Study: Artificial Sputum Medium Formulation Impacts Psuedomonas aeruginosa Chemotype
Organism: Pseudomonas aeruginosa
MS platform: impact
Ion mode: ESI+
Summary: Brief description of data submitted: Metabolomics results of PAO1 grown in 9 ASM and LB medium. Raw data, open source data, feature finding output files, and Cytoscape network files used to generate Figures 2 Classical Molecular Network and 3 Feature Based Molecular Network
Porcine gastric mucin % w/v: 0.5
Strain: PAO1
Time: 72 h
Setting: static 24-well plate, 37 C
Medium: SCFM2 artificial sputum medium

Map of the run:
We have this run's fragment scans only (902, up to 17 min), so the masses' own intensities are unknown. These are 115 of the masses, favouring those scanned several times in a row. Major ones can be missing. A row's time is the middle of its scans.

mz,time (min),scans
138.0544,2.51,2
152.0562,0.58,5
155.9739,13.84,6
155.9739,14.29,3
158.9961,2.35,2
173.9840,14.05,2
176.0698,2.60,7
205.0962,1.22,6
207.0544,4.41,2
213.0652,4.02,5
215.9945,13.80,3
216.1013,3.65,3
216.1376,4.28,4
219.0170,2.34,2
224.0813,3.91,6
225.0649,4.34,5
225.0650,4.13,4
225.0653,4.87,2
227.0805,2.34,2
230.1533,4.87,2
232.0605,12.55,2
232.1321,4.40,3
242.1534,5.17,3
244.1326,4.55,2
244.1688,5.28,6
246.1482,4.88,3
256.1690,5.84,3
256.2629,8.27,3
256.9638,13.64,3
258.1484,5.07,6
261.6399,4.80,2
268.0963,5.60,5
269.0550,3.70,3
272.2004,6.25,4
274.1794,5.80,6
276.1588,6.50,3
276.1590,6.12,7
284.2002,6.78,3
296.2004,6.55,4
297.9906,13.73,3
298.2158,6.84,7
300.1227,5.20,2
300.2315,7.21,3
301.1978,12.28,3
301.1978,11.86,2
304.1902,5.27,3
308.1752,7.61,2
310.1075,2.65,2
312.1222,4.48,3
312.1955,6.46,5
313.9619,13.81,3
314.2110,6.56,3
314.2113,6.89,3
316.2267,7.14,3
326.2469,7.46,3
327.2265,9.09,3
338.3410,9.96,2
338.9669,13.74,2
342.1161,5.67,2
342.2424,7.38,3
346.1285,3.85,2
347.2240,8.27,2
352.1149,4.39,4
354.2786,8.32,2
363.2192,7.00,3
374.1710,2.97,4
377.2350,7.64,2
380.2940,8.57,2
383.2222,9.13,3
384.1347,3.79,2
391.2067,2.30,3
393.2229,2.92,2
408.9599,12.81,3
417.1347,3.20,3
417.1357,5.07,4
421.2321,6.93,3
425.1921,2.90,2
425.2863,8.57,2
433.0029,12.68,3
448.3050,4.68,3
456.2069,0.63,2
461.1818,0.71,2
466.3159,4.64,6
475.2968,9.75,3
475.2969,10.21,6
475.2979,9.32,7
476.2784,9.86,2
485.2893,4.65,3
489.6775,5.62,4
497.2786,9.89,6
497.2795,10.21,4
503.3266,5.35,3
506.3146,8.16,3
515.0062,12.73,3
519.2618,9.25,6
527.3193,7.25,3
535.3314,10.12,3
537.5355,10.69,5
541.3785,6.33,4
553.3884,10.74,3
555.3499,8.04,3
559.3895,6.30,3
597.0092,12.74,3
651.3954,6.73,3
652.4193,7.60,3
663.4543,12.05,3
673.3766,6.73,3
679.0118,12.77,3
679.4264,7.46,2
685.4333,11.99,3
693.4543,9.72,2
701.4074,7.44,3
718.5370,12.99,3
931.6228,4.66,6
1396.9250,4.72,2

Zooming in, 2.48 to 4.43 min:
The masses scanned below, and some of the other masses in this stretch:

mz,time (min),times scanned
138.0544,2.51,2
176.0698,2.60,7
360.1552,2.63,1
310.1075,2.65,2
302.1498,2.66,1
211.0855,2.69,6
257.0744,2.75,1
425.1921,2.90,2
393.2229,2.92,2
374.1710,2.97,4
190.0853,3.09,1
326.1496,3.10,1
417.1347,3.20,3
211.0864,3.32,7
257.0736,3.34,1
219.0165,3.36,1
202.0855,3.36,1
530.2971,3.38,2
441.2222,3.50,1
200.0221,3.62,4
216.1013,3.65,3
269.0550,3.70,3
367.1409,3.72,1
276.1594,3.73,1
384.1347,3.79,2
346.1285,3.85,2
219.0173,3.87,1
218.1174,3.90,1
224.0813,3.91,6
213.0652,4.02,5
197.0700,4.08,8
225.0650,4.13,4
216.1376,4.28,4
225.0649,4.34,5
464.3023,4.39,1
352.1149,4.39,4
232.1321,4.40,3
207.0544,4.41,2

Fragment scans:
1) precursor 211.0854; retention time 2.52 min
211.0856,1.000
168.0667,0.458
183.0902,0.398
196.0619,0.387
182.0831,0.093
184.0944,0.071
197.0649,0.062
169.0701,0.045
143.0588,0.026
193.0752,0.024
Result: Pyocyanin, C13H10N2O, [M+H]+, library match (level 2). SMILES Cn1c2cccc(=O)c-2nc2ccccc21. Belongs to Diazanaphthalenes.
Peak formulas, by exact mass:
  182.0831: C12H10N2+•
  183.0902: C12H11N2+
  193.0752: C13H9N2+
  196.0619: C12H8N2O+•
  211.0856: C13H11N2O+ precursor

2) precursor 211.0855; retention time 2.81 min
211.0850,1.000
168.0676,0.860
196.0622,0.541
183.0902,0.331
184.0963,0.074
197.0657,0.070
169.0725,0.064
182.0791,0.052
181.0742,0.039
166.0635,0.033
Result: Putatively Pyocyanin (C13H10N2O, [M+H]+): c12ccccc1nc1c(=O)cccc-1n2C. Compound class: Organoheterocyclic compounds / Diazanaphthalenes.
Peak formulas, by exact mass:
  168.0676: C11H8N2+•
  183.0902: C12H11N2+
  196.0622: C12H8N2O+•
  211.0850: C13H11N2O+ precursor

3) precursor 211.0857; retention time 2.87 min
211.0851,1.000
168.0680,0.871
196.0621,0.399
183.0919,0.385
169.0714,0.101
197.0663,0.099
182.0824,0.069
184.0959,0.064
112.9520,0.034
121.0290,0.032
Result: Putatively Pyocyanin (C13H10N2O, [M+H]+): Cn1c2cccc(=O)c-2nc2ccccc21.
Peak formulas, by exact mass:
  168.0680: C11H8N2+•
  183.0919: C12H11N2+
  196.0621: C12H8N2O+•
  211.0851: C13H11N2O+ precursor

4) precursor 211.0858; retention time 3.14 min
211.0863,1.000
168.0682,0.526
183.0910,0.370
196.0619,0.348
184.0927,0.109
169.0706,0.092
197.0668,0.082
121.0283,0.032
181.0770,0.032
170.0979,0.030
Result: Level 2: Pyocyanin | C13H10N2O | [M+H]+ | Cn1c2cccc(=O)c-2nc2ccccc21.
Peak formulas, by exact mass:
  168.0682: C11H8N2+•
  183.0910: C12H11N2+
  196.0619: C12H8N2O+•
  211.0863: C13H11N2O+ precursor

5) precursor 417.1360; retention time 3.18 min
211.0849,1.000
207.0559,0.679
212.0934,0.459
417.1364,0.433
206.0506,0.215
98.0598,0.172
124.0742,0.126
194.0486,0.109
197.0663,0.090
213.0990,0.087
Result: Ion C20H22FN4O3S+; neutral C20H21FN4O3S, RDBE 12; structure open.
Peak formulas, by exact mass:
  98.0598: C5H8NO+
  124.0742: C5H8N4+•
  194.0486: C9H7FN2O2+•
  197.0663: C7H9N4O3+
  417.1364: C20H22FN4O3S+ precursor

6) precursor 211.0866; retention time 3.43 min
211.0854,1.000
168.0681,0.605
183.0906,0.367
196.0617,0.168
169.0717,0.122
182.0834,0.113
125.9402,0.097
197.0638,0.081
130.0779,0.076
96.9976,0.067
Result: C13H11N2O+; most likely C13H10N2O as [M+H]+. No structure assigned. (p = 0.97).
Candidates, with the chance of each:
  Pyocyanin, C[n+]1c2ccccc2nc2c([O-])cccc21 as [M+H]+, p=0.36
  C[n+]1c2ccccc2nc2cc(O)ccc21 as [M]+, p=0.04
  other, p=0.60
Peak formulas, by exact mass:
  130.0779: C10H10+•
  168.0681: C11H8N2+•
  182.0834: C12H10N2+•
  183.0906: C12H11N2+
  196.0617: C12H8N2O+•
  211.0854: C13H11N2O+ precursor

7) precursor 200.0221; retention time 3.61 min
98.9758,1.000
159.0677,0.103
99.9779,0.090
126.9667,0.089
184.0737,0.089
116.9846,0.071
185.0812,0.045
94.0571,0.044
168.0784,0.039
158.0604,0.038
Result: Probably not a sample metabolite as such: calcium adduct ion, CaC6H10NO4+. (p = 0.62)

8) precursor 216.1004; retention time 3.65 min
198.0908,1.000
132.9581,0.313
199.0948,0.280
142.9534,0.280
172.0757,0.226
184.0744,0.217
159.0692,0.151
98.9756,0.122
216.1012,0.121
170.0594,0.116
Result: C13H14NO2+; most likely C13H13NO2 as [M+H]+. No structure assigned. (p = 0.88).
Peak formulas, by exact mass:
  170.0594: C11H8NO+
  172.0757: C11H10NO+
  198.0908: C13H12NO+
  216.1012: C13H14NO2+ precursor

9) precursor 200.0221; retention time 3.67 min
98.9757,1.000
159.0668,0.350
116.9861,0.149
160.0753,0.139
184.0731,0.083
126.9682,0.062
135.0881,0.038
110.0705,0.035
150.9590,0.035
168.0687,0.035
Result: Likely inorganic or metal-containing ion. (p = 0.80)

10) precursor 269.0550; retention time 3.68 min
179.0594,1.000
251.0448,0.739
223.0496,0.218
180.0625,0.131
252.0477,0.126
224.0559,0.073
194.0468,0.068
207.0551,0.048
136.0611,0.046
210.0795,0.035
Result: [M+H]+ of C14H8N2O4, probably Phenazine-1,6-dicarboxylic acid, O=C(O)c1cccc2nc3c(C(=O)O)cccc3nc12. (p = 0.78).
Candidates for C14H8N2O4 [M+H]+, with the chance of each:
  Phenazine-1,6-dicarboxylic acid, O=C(O)c1cccc2nc3c(C(=O)O)cccc3nc12, p=0.78
  other, p=0.22
Peak formulas, by exact mass:
  179.0594: C12H7N2+
  207.0551: C13H7N2O+
  223.0496: C13H7N2O2+

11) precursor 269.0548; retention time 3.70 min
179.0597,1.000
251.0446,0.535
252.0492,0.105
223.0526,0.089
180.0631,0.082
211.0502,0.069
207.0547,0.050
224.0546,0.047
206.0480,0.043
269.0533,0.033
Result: [M+H]+ of C14H8N2O4, probably Phenazine-1,6-dicarboxylic acid, O=C(O)c1cccc2nc3c(C(=O)O)cccc3nc12. (p = 0.78).
Candidates for C14H8N2O4 [M+H]+, with the chance of each:
  Phenazine-1,6-dicarboxylic acid, O=C(O)c1cccc2nc3c(C(=O)O)cccc3nc12, p=0.78
  other, p=0.22
Peak formulas, by exact mass:
  179.0597: C12H7N2+
  207.0547: C13H7N2O+
  211.0502: C12H7N2O2+
  269.0533: C14H9N2O4+ precursor

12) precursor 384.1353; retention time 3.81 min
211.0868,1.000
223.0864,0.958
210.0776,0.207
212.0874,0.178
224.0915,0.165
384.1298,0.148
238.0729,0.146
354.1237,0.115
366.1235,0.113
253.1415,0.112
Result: Mass differences fit CH2O to 354.1237.

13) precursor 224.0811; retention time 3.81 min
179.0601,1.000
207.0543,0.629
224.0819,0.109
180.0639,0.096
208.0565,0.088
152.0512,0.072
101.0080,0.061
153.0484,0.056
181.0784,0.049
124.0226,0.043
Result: [M+H]+ of C13H9N3O, probably phenazine-1-carboxamide, NC(=O)c1cccc2nc3ccccc3nc12. (p = 0.73). Likely class: Diazanaphthalenes. This scan alone may not settle the call.
Candidates for C13H9N3O [M+H]+, with the chance of each:
  phenazine-1-carboxamide, NC(=O)c1cccc2nc3ccccc3nc12, p=0.73
  other, p=0.27
Peak formulas, by exact mass:
  179.0601: C12H7N2+
  207.0543: C13H7N2O+
  224.0819: C13H10N3O+ precursor

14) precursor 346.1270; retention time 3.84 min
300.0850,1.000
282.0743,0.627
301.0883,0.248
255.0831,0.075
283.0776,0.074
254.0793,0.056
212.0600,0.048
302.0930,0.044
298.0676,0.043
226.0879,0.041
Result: Best ion formula, uncertain: C18H20NO6+. This scan alone may not settle the call. (p = 0.78).
Peak formulas, by exact mass:
  254.0793: C15H12NO3+
  282.0743: C16H12NO4+
  300.0850: C16H14NO5+

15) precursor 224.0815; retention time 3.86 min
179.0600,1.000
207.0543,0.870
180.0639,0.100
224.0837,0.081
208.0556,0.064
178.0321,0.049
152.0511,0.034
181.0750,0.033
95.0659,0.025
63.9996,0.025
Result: [M+H]+ of C13H9N3O, probably phenazine-1-carboxamide, NC(=O)c1cccc2nc3ccccc3nc12. (p = 0.73). Likely class: Diazanaphthalenes. This scan alone may not settle the call.
Candidates for C13H9N3O [M+H]+, with the chance of each:
  phenazine-1-carboxamide, NC(=O)c1cccc2nc3ccccc3nc12, p=0.73
  other, p=0.27
Peak formulas, by exact mass:
  179.0600: C12H7N2+
  207.0543: C13H7N2O+
  224.0837: C13H10N3O+ precursor

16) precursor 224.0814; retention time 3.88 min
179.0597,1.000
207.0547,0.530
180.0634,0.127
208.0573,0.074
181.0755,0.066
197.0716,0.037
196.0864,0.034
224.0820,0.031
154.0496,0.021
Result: Best structure, with high confidence: phenazine-1-carboxamide, NC(=O)c1cccc2nc3ccccc3nc12 (C13H9N3O, [M+H]+). (p = 0.94). Likely class: Diazanaphthalenes.
Candidates for C13H9N3O [M+H]+, with the chance of each:
  phenazine-1-carboxamide, NC(=O)c1cccc2nc3ccccc3nc12, p=0.94
  other, p=0.06
Peak formulas, by exact mass:
  179.0597: C12H7N2+
  181.0755: C12H9N2+
  207.0547: C13H7N2O+
  224.0820: C13H10N3O+ precursor

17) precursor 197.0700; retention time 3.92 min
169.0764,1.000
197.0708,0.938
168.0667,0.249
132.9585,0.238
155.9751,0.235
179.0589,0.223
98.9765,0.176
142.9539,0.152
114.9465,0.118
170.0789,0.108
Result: C12H9N2O+; most likely C12H8N2O as [M+H]+. No structure assigned.

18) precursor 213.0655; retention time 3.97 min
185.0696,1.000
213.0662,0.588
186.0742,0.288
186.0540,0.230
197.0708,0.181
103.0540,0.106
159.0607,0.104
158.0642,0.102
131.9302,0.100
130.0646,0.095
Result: [M+H]+ of C12H8N2O2; best candidate, uncertain: 2-Amino-3H-phenoxazin-3-one, Nc1cc2nc3ccccc3oc-2cc1=O. (p = 0.56).
Candidates for C12H8N2O2 [M+H]+, with the chance of each:
  2-Amino-3H-phenoxazin-3-one, Nc1cc2nc3ccccc3oc-2cc1=O, p=0.56
  6-aminophenoxazin-3-one, Nc1cccc2nc3ccc(=O)cc-3oc12, p=0.06
  7-aminophenoxazin-3-one, Nc1ccc2nc3ccc(=O)cc-3oc2c1, p=0.03
  other, p=0.35
Peak formulas, by exact mass:
  103.0540: C8H7+
  130.0646: C9H8N+
  185.0696: C11H9N2O+
  186.0540: C11H8NO2+
  213.0662: C12H9N2O2+ precursor

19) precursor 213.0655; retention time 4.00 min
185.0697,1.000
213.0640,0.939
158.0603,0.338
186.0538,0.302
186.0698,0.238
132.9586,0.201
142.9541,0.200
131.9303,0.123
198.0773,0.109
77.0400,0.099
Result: [M+H]+ of C12H8N2O2; best candidate, uncertain: 2-Amino-3H-phenoxazin-3-one, Nc1cc2nc3ccccc3oc-2cc1=O. (p = 0.56).
Candidates for C12H8N2O2 [M+H]+, with the chance of each:
  2-Amino-3H-phenoxazin-3-one, Nc1cc2nc3ccccc3oc-2cc1=O, p=0.56
  6-aminophenoxazin-3-one, Nc1cccc2nc3ccc(=O)cc-3oc12, p=0.07
  other, p=0.37
Peak formulas, by exact mass:
  158.0603: C10H8NO+
  185.0697: C11H9N2O+
  186.0538: C11H8NO2+
  213.0640: C12H9N2O2+ precursor

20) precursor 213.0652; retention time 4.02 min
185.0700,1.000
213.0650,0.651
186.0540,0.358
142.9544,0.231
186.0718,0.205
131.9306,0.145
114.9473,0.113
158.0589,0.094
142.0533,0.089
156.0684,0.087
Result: [M+H]+ of C12H8N2O2; best candidate, uncertain: 2-Amino-3H-phenoxazin-3-one, Nc1cc2nc3ccccc3oc-2cc1=O. (p = 0.56).
Candidates for C12H8N2O2 [M+H]+, with the chance of each:
  2-Amino-3H-phenoxazin-3-one, Nc1cc2nc3ccccc3oc-2cc1=O, p=0.56
  6-aminophenoxazin-3-one, Nc1cccc2nc3ccc(=O)cc-3oc12, p=0.06
  other, p=0.38
Peak formulas, by exact mass:
  158.0589: C10H8NO+
  185.0700: C11H9N2O+
  186.0540: C11H8NO2+
  213.0650: C12H9N2O2+ precursor

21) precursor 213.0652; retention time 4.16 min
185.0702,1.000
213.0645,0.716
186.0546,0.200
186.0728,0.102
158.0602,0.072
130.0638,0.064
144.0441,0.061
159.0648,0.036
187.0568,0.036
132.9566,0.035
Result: [M+H]+ of C12H8N2O2, probably 2-Amino-3H-phenoxazin-3-one, Nc1cc2nc3ccccc3oc-2cc1=O. (p = 0.89).
Candidates for C12H8N2O2 [M+H]+, with the chance of each:
  2-Amino-3H-phenoxazin-3-one, Nc1cc2nc3ccccc3oc-2cc1=O, p=0.89
  other, p=0.11
Peak formulas, by exact mass:
  144.0441: C9H6NO+
  158.0602: C10H8NO+
  185.0702: C11H9N2O+
  186.0546: C11H8NO2+
  213.0645: C12H9N2O2+ precursor

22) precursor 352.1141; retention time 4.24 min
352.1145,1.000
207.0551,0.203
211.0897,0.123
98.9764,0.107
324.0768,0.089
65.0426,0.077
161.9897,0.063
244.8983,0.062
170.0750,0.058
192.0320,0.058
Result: Best ion formula, uncertain: C18H19NNaO5+. This scan alone may not settle the call.

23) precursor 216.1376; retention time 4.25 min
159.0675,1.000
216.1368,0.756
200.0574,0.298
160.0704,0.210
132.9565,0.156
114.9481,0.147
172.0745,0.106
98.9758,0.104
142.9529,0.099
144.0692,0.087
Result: C14H18NO+; most likely C14H17NO as [M+H]+. No structure assigned. This scan alone may not settle the call. (p = 0.91).
Candidates for C14H17NO [M+H]+, with the chance of each:
  Pseudane V, CCCCCc1cc(=O)c2ccccc2[nH]1, p=0.33
  2-isopentylquinoline-4-one, CC(C)CCc1cc(=O)c2ccccc2[nH]1, p=0.06
  other, p=0.61
Peak formulas, by exact mass:
  159.0675: C10H9NO+•
  172.0745: C11H10NO+
  216.1368: C14H18NO+ precursor

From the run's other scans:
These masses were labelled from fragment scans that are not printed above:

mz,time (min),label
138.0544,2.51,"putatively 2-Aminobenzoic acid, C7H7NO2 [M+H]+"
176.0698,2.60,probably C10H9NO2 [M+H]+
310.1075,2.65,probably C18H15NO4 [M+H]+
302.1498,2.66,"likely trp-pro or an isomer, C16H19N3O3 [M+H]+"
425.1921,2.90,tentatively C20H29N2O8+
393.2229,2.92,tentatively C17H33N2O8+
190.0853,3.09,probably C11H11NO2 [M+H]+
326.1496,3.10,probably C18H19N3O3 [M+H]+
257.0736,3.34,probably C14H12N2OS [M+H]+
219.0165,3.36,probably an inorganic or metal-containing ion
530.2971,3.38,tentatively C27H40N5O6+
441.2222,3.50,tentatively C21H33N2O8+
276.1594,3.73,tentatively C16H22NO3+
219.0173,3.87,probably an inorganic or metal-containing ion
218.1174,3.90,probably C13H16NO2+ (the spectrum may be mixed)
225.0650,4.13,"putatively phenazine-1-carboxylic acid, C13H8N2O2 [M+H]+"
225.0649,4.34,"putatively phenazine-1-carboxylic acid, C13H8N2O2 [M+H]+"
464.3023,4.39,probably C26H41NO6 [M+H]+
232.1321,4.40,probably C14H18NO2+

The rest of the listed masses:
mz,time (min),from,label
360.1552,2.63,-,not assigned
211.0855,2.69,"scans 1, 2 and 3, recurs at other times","putatively Pyocyanin, C13H10N2O [M+H]+ (perhaps background, or a peak's tail)"
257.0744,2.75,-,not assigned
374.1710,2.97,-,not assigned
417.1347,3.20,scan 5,C20H22FN4O3S+
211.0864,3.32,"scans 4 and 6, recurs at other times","putatively Pyocyanin, C13H10N2O [M+H]+ (perhaps background, or a peak's tail)"
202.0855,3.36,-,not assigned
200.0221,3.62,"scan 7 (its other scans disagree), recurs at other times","probably a calcium adduct ion (perhaps background, or a peak's tail)"
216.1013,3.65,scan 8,probably C13H13NO2 [M+H]+
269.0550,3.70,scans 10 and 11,"likely Phenazine-1,6-dicarboxylic acid, C14H8N2O4 [M+H]+"
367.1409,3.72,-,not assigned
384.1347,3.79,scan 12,not assigned
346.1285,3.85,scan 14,tentatively C18H20NO6+
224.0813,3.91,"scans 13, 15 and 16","likely phenazine-1-carboxamide, C13H9N3O [M+H]+"
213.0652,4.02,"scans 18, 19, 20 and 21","likely 2-Amino-3H-phenoxazin-3-one, C12H8N2O2 [M+H]+"
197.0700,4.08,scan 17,probably C12H8N2O [M+H]+
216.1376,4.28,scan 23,probably C14H17NO [M+H]+
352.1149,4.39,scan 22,tentatively C18H19NNaO5+
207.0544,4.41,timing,probably [M+H-H2O]+ of the molecule that gives 225.0649 (putatively phenazine-1-carboxylic acid)

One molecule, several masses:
- At 4.34 min, 2 masses probably come from one molecule, putatively phenazine-1-carboxylic acid (C13H8N2O2): 225.0649 [M+H]+ and 207.0544 [M+H-H2O]+.